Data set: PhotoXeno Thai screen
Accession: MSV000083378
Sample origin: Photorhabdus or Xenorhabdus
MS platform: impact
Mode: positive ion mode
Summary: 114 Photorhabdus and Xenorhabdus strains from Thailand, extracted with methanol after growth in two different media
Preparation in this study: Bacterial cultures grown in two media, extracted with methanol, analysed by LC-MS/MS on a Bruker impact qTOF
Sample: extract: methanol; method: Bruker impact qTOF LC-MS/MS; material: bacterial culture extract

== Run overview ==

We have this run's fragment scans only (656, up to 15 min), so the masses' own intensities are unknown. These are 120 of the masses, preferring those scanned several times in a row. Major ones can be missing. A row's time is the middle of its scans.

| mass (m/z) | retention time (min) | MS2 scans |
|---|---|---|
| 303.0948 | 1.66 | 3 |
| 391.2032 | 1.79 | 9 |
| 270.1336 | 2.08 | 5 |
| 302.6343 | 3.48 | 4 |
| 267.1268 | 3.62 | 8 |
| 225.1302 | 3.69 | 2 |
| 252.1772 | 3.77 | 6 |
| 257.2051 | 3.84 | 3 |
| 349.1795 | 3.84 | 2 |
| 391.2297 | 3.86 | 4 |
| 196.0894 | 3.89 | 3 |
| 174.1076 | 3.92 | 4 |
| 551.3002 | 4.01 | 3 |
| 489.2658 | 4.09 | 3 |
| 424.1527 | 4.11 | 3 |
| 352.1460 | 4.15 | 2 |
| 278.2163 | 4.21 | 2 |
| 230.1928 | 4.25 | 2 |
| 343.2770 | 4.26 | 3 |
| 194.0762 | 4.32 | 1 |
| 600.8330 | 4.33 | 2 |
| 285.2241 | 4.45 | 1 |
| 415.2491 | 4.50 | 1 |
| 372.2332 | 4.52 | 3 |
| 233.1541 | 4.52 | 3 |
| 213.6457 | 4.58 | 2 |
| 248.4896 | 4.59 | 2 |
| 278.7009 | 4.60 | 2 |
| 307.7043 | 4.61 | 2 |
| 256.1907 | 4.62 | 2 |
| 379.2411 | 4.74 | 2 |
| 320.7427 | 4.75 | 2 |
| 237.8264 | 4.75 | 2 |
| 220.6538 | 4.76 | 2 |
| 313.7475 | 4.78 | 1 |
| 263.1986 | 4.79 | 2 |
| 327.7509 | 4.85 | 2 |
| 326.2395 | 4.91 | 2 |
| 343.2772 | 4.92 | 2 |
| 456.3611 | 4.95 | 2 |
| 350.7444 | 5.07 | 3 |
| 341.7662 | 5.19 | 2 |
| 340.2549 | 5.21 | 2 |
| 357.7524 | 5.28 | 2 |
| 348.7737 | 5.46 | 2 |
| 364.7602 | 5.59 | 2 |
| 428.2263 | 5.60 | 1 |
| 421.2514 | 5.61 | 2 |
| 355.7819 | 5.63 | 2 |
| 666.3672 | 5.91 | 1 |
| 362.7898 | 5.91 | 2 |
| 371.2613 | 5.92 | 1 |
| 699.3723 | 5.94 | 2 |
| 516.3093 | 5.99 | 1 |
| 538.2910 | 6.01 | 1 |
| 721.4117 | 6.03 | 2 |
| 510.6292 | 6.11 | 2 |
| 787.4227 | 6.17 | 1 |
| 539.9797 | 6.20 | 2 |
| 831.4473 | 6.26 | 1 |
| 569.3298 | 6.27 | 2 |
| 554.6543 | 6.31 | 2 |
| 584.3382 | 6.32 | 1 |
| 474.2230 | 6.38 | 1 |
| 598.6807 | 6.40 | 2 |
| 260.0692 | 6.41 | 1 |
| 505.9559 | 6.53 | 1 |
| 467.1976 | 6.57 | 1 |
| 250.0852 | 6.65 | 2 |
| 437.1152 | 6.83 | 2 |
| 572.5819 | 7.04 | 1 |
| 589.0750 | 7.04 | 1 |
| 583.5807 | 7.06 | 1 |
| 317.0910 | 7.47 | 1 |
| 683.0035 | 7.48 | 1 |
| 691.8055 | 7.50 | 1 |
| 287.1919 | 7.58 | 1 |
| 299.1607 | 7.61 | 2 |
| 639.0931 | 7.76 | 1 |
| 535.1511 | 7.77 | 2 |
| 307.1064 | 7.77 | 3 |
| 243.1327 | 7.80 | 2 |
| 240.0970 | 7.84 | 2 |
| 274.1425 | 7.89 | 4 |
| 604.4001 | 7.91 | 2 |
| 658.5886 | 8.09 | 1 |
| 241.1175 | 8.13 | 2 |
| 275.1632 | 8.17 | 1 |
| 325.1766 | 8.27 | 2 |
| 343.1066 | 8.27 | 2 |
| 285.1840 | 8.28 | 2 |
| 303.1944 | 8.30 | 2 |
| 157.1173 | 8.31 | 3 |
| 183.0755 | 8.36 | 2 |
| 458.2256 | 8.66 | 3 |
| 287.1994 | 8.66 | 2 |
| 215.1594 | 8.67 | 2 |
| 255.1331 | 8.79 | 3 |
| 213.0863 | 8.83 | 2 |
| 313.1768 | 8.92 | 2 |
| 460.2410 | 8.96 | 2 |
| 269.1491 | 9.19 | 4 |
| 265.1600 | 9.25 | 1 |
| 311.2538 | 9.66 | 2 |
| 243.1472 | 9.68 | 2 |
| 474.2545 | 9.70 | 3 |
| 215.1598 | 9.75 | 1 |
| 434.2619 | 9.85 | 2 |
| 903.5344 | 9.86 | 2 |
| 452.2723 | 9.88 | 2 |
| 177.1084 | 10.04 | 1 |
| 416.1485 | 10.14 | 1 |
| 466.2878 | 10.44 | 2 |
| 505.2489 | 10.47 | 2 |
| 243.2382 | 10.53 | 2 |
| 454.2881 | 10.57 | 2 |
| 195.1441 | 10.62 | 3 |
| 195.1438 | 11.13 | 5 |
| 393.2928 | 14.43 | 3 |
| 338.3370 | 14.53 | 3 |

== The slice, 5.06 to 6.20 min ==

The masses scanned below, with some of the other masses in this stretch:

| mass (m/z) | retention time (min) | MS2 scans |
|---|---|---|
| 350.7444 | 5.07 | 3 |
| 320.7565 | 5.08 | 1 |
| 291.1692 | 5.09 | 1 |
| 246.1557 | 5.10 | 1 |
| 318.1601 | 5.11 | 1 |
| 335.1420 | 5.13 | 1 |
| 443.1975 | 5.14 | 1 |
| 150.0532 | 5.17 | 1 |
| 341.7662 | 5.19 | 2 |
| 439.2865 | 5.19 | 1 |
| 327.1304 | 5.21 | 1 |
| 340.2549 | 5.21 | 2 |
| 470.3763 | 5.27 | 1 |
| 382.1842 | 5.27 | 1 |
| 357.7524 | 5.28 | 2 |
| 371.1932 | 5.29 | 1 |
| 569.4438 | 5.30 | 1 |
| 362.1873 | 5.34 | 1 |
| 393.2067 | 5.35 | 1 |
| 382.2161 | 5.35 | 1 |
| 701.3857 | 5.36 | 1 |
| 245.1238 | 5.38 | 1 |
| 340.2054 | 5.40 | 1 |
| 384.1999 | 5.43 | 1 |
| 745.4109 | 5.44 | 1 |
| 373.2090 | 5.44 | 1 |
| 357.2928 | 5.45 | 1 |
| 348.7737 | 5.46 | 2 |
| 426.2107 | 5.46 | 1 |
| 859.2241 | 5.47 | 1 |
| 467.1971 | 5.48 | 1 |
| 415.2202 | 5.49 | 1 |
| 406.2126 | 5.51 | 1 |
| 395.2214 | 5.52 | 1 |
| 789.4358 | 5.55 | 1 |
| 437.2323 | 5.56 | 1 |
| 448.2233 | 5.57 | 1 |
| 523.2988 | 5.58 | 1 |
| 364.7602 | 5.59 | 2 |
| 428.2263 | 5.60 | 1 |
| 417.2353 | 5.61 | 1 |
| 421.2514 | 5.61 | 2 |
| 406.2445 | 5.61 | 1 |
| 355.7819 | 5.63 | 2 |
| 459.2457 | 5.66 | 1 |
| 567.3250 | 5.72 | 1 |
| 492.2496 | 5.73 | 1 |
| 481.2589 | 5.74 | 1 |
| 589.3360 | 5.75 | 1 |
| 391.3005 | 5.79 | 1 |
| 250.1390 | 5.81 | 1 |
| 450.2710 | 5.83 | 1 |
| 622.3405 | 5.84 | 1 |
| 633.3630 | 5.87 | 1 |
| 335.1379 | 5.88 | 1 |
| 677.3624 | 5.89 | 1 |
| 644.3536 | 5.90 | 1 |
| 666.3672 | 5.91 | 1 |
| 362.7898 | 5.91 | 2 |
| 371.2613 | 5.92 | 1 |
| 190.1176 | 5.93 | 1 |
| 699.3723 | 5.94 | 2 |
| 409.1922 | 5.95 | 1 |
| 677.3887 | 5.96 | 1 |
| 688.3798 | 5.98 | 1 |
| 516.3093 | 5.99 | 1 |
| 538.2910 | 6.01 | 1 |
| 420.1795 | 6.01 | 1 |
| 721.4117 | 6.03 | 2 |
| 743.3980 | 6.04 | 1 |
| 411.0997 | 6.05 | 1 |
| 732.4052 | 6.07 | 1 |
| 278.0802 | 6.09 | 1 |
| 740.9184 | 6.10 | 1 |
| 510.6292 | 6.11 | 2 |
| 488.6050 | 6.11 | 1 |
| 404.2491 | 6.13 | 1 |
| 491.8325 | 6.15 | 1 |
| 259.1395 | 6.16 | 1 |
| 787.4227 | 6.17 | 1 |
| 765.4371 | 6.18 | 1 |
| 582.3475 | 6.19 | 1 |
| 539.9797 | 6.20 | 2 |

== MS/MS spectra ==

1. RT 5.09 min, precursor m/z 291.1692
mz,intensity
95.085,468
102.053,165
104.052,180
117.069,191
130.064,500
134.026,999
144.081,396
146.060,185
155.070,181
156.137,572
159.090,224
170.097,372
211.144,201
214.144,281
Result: C16H23N2O3+; most likely C16H22N2O3 as [M+H]+. No structure assigned.
Assigned peaks:
  m/z 95.085 C7H11+
  m/z 102.053 C4H8NO2+
  m/z 117.069 C9H9+
  m/z 130.064 C9H8N+
  m/z 144.081 C10H10N+
  m/z 146.060 C9H8NO+
  m/z 155.070 C8H11O3+
  m/z 156.137 C9H18NO+
  m/z 159.090 C10H11N2+
  m/z 170.097 C12H12N+
  m/z 211.144 C11H19N2O2+
  m/z 214.144 C11H20NO3+

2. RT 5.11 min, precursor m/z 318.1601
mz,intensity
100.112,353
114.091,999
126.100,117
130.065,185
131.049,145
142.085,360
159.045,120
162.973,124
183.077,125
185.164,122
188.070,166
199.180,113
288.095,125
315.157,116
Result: Low-mass fragments fit 100.112 C6H14N+.

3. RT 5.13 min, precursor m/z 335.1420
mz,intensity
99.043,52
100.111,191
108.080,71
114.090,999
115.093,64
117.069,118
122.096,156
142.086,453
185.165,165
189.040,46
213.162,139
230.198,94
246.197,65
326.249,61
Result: Tentatively Lipoyllysine, NC(CCCCNC(=O)CCCCC1CCSS1)C(=O)O (C14H26N2O3S2, [M+H]+). This scan alone may not settle the call.
Structure candidates for C14H26N2O3S2 [M+H]+, most likely first:
  Lipoyllysine, NC(CCCCNC(=O)CCCCC1CCSS1)C(=O)O 0.62
  none of these 0.38
Assigned peaks:
  m/z 99.043 C5H7O2+
  m/z 100.111 C6H14N+
  m/z 108.080 C7H10N+
  m/z 114.090 C6H12NO+
  m/z 117.069 C9H9+
  m/z 122.096 C8H12N+
  m/z 142.086 C7H12NO2+
  m/z 185.165 C10H21N2O+
  m/z 189.040 C8H13OS2+

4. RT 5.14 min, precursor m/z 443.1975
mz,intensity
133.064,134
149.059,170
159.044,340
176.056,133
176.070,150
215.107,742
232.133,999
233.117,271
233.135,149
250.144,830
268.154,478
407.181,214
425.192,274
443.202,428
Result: Likely Amicoumacin B, CC(C)CC(NC(=O)C(O)C(O)C(N)CC(=O)O)C(O)Cc1cccc(O)c1C(=O)O (C20H30N2O9, [M+H]+).
Structure candidates for C20H30N2O9 [M+H]+, most likely first:
  Amicoumacin B, CC(C)CC(NC(=O)C(O)C(O)C(N)CC(=O)O)C(O)Cc1cccc(O)c1C(=O)O 0.74
  none of these 0.26
Assigned peaks:
  m/z 133.064 C9H9O+
  m/z 149.059 C9H9O2+
  m/z 159.044 C10H7O2+
  m/z 176.070 C10H10NO2+
  m/z 215.107 C14H15O2+
  m/z 232.133 C14H18NO2+
  m/z 233.117 C14H17O3+
  m/z 250.144 C14H20NO3+
  m/z 268.154 C14H22NO4+
  m/z 407.181 C20H27N2O7+
  m/z 425.192 C20H29N2O8+
  m/z 443.202 precursor

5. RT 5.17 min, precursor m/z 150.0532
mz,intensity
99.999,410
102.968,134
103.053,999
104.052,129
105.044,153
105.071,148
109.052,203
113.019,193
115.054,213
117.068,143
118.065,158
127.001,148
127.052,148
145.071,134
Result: Ion formula probably C8H8NO2+. Much of the strong signal is not assigned to this ion.

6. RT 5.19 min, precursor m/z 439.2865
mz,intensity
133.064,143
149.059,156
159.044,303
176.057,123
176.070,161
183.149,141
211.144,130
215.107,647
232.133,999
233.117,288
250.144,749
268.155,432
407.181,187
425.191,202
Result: Ion formula probably C22H39N4O5+.
Assigned peaks:
  m/z 133.064 C9H9O+
  m/z 149.059 C9H9O2+
  m/z 159.044 C10H7O2+
  m/z 176.070 C10H10NO2+
  m/z 183.149 C10H19N2O+
  m/z 211.144 C11H19N2O2+
  m/z 215.107 C14H15O2+
  m/z 232.133 C14H18NO2+
  m/z 233.117 C14H17O3+
  m/z 250.144 C14H20NO3+
  m/z 268.155 C14H22NO4+

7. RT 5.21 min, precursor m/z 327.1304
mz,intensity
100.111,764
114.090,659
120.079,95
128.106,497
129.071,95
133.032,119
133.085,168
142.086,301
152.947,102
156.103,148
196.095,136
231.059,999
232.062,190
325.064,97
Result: Ion formula probably C13H24N2NaO4S+. Another ion of the same compound would help confirm this.
Assigned peaks:
  m/z 100.111 C6H14N+
  m/z 114.090 C6H12NO+
  m/z 128.106 C7H14NO+
  m/z 133.032 C5H9O2S+
  m/z 142.086 C7H12NO2+
  m/z 156.103 C8H14NO2+

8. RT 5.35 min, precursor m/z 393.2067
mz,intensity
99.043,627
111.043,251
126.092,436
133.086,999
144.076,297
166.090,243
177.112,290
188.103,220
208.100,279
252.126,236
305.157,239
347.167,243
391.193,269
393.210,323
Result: Mass differences fit C2H6O to 347.167.

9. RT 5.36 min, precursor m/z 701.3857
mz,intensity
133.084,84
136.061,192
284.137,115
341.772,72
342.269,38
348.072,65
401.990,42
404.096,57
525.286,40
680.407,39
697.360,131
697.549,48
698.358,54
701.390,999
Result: Ion formula probably C30H62NaO16+. Another ion of the same compound would help confirm this.

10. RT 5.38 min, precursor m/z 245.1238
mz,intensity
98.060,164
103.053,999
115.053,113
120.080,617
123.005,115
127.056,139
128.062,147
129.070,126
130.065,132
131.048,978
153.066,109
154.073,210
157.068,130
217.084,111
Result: Ion formula probably C14H17N2O2+. This scan alone may not settle the call.
Assigned peaks:
  m/z 98.060 C5H8NO+
  m/z 103.053 C8H7+
  m/z 115.053 C9H7+
  m/z 120.080 C8H10N+
  m/z 129.070 C10H9+
  m/z 130.065 C9H8N+
  m/z 131.048 C9H7O+
  m/z 153.066 C7H9N2O2+

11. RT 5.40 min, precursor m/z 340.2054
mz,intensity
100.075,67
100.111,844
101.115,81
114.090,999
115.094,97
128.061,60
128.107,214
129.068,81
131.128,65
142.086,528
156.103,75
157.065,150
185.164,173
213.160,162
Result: Low-mass fragments fit 131.128 C5H15N4+, 100.111 C6H14N+.

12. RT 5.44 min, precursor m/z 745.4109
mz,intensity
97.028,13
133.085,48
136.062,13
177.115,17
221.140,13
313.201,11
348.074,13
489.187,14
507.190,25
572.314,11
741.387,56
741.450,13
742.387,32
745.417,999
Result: Ion formula probably C32H66NaO17+. Another ion of the same compound would help confirm this.

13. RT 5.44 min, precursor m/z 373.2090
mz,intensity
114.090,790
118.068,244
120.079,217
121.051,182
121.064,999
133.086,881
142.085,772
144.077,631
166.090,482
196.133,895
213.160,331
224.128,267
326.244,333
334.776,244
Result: Unassigned.

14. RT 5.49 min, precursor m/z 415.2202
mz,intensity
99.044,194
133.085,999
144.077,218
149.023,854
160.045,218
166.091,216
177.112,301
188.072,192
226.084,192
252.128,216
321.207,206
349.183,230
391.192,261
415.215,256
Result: Unassigned.

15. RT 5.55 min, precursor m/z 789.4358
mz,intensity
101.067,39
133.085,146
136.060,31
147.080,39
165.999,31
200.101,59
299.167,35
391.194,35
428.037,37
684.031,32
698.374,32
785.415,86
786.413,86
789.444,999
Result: Ion formula probably C41H66NaO13+.

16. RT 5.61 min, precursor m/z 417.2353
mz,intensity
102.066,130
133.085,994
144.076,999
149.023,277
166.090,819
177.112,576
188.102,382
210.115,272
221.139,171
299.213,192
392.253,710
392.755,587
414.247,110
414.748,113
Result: C23H33N2O5+; most likely C23H32N2O5 as [M+H]+. No structure assigned.
Assigned peaks:
  m/z 149.023 C8H5O3+
  m/z 299.213 C19H27N2O+

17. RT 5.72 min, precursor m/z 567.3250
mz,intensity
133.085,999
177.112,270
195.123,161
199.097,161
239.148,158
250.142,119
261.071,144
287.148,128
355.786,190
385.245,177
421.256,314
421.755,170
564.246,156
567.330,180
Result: Candidate ion formulas, none certain: C27H52O10P+, score 0.08.

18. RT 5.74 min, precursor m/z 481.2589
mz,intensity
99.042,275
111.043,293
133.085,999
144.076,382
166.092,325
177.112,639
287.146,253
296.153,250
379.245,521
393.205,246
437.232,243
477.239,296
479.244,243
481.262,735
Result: Tentatively decaethylene glycol, OCCOCCOCCOCCOCCOCCOCCOCCOCCOCCO (C20H42O11, [M+Na]+). This scan alone may not settle the call.
Structure candidates for C20H42O11 [M+Na]+, most likely first:
  decaethylene glycol, OCCOCCOCCOCCOCCOCCOCCOCCOCCOCCO 0.68
  none of these 0.32
Assigned peaks:
  m/z 111.043 C6H7O2+
  m/z 287.146 C12H24NaO6+
  m/z 481.262 precursor

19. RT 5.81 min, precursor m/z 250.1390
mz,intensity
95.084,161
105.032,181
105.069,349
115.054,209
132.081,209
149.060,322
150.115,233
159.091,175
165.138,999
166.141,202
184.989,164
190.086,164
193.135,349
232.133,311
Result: Ion formula probably C14H20NO3+. This scan alone may not settle the call. Much of the strong signal is not assigned to this ion.

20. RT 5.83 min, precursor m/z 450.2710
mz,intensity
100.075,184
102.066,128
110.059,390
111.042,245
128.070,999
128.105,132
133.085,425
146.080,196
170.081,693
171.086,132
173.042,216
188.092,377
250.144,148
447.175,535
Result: Low-mass fragments fit 146.080 C6H12NO3+.

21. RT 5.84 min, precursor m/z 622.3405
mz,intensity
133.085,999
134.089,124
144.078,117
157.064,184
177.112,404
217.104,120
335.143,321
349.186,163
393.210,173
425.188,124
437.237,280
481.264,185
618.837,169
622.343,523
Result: Candidate ion formulas, none certain: C29H52NO13+, score 0.10.

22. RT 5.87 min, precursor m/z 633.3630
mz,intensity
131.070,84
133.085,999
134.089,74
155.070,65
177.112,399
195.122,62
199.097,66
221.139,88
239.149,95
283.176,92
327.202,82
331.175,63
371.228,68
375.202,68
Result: Ion formula probably C28H57O15+. This scan alone may not settle the call.
Structure candidates for C28H56O15 [M+H]+, most likely first:
  COC(=O)CCOCCOCCOCCOCCOCCOCCOCCOCCOCCOCCOCCOCCO 0.27
  CC(=O)OCCOCCOCCOCCOCCOCCOCCOCCOCCOCCOCCOCCOCCO 0.07
  none of these 0.66
Assigned peaks:
  m/z 131.070 C6H11O3+
  m/z 155.070 C8H11O3+
  m/z 195.122 C8H19O5+
  m/z 199.097 C10H15O4+
  m/z 221.139 C10H21O5+
  m/z 239.149 C10H23O6+
  m/z 283.176 C12H27O7+
  m/z 327.202 C14H31O8+
  m/z 331.175 C16H27O7+
  m/z 371.228 C16H35O9+

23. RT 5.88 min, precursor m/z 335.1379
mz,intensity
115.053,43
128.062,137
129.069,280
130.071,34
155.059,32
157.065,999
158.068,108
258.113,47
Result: Candidate ion formulas, none certain: C20H19N2O3+, score 0.29.

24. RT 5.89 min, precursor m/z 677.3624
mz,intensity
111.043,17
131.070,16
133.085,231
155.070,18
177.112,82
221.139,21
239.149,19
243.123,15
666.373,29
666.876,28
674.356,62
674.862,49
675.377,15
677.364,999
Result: Candidate ion formulas, none certain: C40H53O9+, score 0.09.

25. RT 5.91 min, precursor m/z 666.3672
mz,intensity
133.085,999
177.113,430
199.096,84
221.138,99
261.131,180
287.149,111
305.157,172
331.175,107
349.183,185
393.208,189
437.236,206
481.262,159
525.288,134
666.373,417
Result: Candidate ion formulas, none certain: C31H56NO14+, score 0.18.

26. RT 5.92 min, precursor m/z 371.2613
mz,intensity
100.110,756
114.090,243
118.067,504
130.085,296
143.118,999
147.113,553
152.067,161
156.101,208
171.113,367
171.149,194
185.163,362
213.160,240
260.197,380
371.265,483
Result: Low-mass fragments fit 100.110 C6H14N+. Candidate ion formulas, none certain: C18H35N4O4+, score 0.13.

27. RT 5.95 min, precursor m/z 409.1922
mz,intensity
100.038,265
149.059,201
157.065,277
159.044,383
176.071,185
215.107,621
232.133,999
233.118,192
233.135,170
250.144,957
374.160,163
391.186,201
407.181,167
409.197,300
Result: C20H29N2O7+; most likely C20H28N2O7 as [M+H]+. No structure assigned.
Structure candidates, most likely first:
  Bacillcoumacin B, CC(=O)NCC(O)C(O)C(=O)NC(CC(C)C)C1Cc2cccc(O)c2C(=O)O1 as [M+H]+ 0.06
  Bacillcoumacin D, CC(C)CC(NC(=O)C(O)C1CCC(=O)O1)C1Cc2cccc(O)c2C(=O)O1 as [M+NH4]+ 0.04
  none of these 0.90
Assigned peaks:
  m/z 100.038 C4H6NO2+
  m/z 149.059 C9H9O2+
  m/z 157.065 C11H9O+
  m/z 159.044 C10H7O2+
  m/z 176.071 C10H10NO2+
  m/z 215.107 C14H15O2+
  m/z 232.133 C14H18NO2+
  m/z 250.144 C14H20NO3+
  m/z 374.160 C20H24NO6+
  m/z 391.186 C20H27N2O6+
  m/z 409.197 precursor

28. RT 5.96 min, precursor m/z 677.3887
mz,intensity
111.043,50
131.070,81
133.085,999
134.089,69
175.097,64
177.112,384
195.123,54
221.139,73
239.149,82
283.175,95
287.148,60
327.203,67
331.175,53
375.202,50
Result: Candidate ion formulas, none certain: C37H57O11+, score 0.15.

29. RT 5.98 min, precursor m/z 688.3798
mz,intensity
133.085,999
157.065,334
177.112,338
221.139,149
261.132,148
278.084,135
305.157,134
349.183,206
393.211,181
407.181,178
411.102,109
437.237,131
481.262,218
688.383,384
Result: Candidate ion formulas, none certain: C41H54NO8+, score 0.10.

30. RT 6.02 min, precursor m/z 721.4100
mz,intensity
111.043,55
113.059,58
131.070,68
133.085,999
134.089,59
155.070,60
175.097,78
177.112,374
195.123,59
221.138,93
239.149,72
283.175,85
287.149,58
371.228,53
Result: Candidate ion formulas, none certain: C32H66O15P+, score 0.35; C39H61O12+, score 0.26.

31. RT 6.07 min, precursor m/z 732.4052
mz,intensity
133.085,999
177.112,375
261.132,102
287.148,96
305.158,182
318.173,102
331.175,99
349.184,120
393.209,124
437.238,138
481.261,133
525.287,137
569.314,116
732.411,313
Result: Candidate ion formulas, none certain: C43H58NO9+, score 0.13.

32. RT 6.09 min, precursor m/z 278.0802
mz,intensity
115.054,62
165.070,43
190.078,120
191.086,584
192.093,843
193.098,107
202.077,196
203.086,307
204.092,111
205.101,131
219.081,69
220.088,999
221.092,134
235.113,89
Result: Reads as calcium adduct ion (CaC13H18O4+).

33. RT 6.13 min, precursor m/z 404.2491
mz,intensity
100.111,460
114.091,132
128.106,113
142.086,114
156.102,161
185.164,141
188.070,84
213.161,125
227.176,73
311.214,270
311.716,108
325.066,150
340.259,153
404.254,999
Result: Low-mass fragments fit 100.111 C6H14N+.

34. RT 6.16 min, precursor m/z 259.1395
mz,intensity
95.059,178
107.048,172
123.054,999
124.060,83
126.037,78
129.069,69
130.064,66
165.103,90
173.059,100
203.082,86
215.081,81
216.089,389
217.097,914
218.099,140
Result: Tentatively lumizinone A, CC(C)Cc1ncc(Cc2ccc(O)cc2)[nH]c1=O (C15H18N2O2, [M+H]+). This scan alone may not settle the call.
Structure candidates for C15H18N2O2 [M+H]+, most likely first:
  lumizinone A, CC(C)Cc1ncc(Cc2ccc(O)cc2)[nH]c1=O 0.60
  none of these 0.40
Assigned peaks:
  m/z 95.059 C5H7N2+
  m/z 107.048 C7H7O+
  m/z 123.054 C6H7N2O+
  m/z 129.069 C10H9+
  m/z 130.064 C9H8N+
  m/z 165.103 C9H13N2O+
  m/z 173.059 C11H9O2+
  m/z 203.082 C11H11N2O2+
  m/z 215.081 C12H11N2O2+
  m/z 217.097 C12H13N2O2+

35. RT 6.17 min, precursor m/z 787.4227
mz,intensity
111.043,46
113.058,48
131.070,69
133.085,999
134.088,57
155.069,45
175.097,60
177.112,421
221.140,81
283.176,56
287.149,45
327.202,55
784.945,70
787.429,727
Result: Ion formula probably C36H67O18+.
Assigned peaks:
  m/z 111.043 C6H7O2+
  m/z 113.058 C6H9O2+
  m/z 131.070 C6H11O3+
  m/z 155.069 C8H11O3+
  m/z 175.097 C8H15O4+
  m/z 221.140 C10H21O5+
  m/z 283.176 C12H27O7+
  m/z 287.149 C14H23O6+
  m/z 327.202 C14H31O8+
  m/z 787.429 precursor

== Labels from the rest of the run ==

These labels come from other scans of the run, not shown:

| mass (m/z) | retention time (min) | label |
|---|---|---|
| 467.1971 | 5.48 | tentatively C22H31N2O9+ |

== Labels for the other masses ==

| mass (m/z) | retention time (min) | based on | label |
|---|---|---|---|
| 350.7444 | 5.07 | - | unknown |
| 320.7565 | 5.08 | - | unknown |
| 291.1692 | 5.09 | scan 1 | probably C16H22N2O3 [M+H]+ |
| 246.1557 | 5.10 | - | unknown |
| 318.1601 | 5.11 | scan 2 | unknown |
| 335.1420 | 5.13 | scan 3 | tentatively Lipoyllysine, C14H26N2O3S2 [M+H]+ |
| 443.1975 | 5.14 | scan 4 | likely Amicoumacin B, C20H30N2O9 [M+H]+ |
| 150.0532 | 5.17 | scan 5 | tentatively C8H8NO2+ (the spectrum may be mixed) |
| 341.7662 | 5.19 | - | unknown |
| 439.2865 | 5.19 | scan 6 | tentatively C22H39N4O5+ |
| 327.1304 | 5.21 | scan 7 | tentatively C13H24N2NaO4S+ |
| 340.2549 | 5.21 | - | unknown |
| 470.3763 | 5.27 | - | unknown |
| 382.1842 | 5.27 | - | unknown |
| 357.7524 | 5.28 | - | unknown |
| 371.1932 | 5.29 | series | likely a PEG-type polymer or detergent, in a series with steps of C2H4O |
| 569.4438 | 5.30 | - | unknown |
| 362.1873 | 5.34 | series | likely a PEG-type polymer or detergent, in a series with steps of C2H4O |
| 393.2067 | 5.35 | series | likely a PEG-type polymer or detergent, in a series with steps of C2H4O |
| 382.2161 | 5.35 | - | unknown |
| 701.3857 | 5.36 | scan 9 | tentatively C30H62NaO16+ |
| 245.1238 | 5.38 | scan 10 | tentatively C14H17N2O2+ |
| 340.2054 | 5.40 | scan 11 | unknown |
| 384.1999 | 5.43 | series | likely a PEG-type polymer or detergent, in a series with steps of C2H4O |
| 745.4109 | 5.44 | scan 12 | tentatively C32H66NaO17+ |
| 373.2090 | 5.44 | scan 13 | unknown |
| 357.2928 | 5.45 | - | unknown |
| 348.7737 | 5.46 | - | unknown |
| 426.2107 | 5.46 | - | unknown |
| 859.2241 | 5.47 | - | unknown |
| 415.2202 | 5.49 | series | likely a PEG-type polymer or detergent, in a series with steps of C2H4O |
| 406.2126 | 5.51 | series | likely a PEG-type polymer or detergent, in a series with steps of C2H4O |
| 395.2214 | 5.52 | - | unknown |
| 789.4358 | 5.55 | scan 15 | tentatively C41H66NaO13+ |
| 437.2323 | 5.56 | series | likely a PEG-type polymer or detergent, in a series with steps of C2H4O |
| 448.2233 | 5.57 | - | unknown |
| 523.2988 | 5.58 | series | likely a PEG-type polymer or detergent, in a series with steps of C2H4O |
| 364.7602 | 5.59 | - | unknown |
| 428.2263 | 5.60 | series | likely a PEG-type polymer or detergent, in a series with steps of C2H4O |
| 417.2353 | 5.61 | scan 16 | probably C23H32N2O5 [M+H]+ |
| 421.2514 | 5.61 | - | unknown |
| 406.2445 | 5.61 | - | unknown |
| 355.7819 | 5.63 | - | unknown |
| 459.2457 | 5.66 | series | likely a PEG-type polymer or detergent, in a series with steps of C2H4O |
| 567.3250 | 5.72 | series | likely a PEG-type polymer or detergent, in a series with steps of C2H4O |
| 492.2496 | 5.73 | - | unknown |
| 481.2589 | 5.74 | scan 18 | tentatively decaethylene glycol, C20H42O11 [M+Na]+, usually a lab contaminant |
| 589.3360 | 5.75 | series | likely a PEG-type polymer or detergent, in a series with steps of C2H4O |
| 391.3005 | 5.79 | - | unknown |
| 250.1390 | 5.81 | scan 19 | tentatively C14H20NO3+ (the spectrum may be mixed) |
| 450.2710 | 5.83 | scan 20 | unknown |
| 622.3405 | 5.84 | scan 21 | unknown |
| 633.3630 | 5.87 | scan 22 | tentatively C28H57O15+, in a PEG-type series, so probably a contaminant |
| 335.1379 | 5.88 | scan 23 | unknown |
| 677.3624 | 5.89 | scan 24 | unknown |
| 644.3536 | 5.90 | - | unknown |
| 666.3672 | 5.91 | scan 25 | unknown |
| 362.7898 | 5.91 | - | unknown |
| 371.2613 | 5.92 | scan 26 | unknown |
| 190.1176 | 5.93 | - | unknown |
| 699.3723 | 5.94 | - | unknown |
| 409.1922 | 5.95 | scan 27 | probably C20H28N2O7 [M+H]+ |
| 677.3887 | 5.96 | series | likely a PEG-type polymer or detergent, in a series with steps of C2H4O |
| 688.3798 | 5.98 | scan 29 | unknown |
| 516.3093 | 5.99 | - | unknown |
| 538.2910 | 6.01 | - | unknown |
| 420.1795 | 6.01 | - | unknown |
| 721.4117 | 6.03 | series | likely a PEG-type polymer or detergent, in a series with steps of C2H4O |
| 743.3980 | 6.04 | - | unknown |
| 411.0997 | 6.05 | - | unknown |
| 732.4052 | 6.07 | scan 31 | unknown |
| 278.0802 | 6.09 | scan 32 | probably a calcium adduct ion |
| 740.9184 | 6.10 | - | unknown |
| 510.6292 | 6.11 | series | likely a PEG-type polymer or detergent, in a series with steps of C2H4O |
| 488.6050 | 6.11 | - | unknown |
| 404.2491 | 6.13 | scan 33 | unknown |
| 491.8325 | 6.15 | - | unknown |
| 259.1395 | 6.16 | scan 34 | tentatively lumizinone A, C15H18N2O2 [M+H]+ |
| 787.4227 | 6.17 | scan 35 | tentatively C36H67O18+ |
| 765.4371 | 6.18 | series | likely a PEG-type polymer or detergent, in a series with steps of C2H4O |
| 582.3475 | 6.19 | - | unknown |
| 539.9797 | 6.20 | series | likely a PEG-type polymer or detergent, in a series with steps of C2H4O |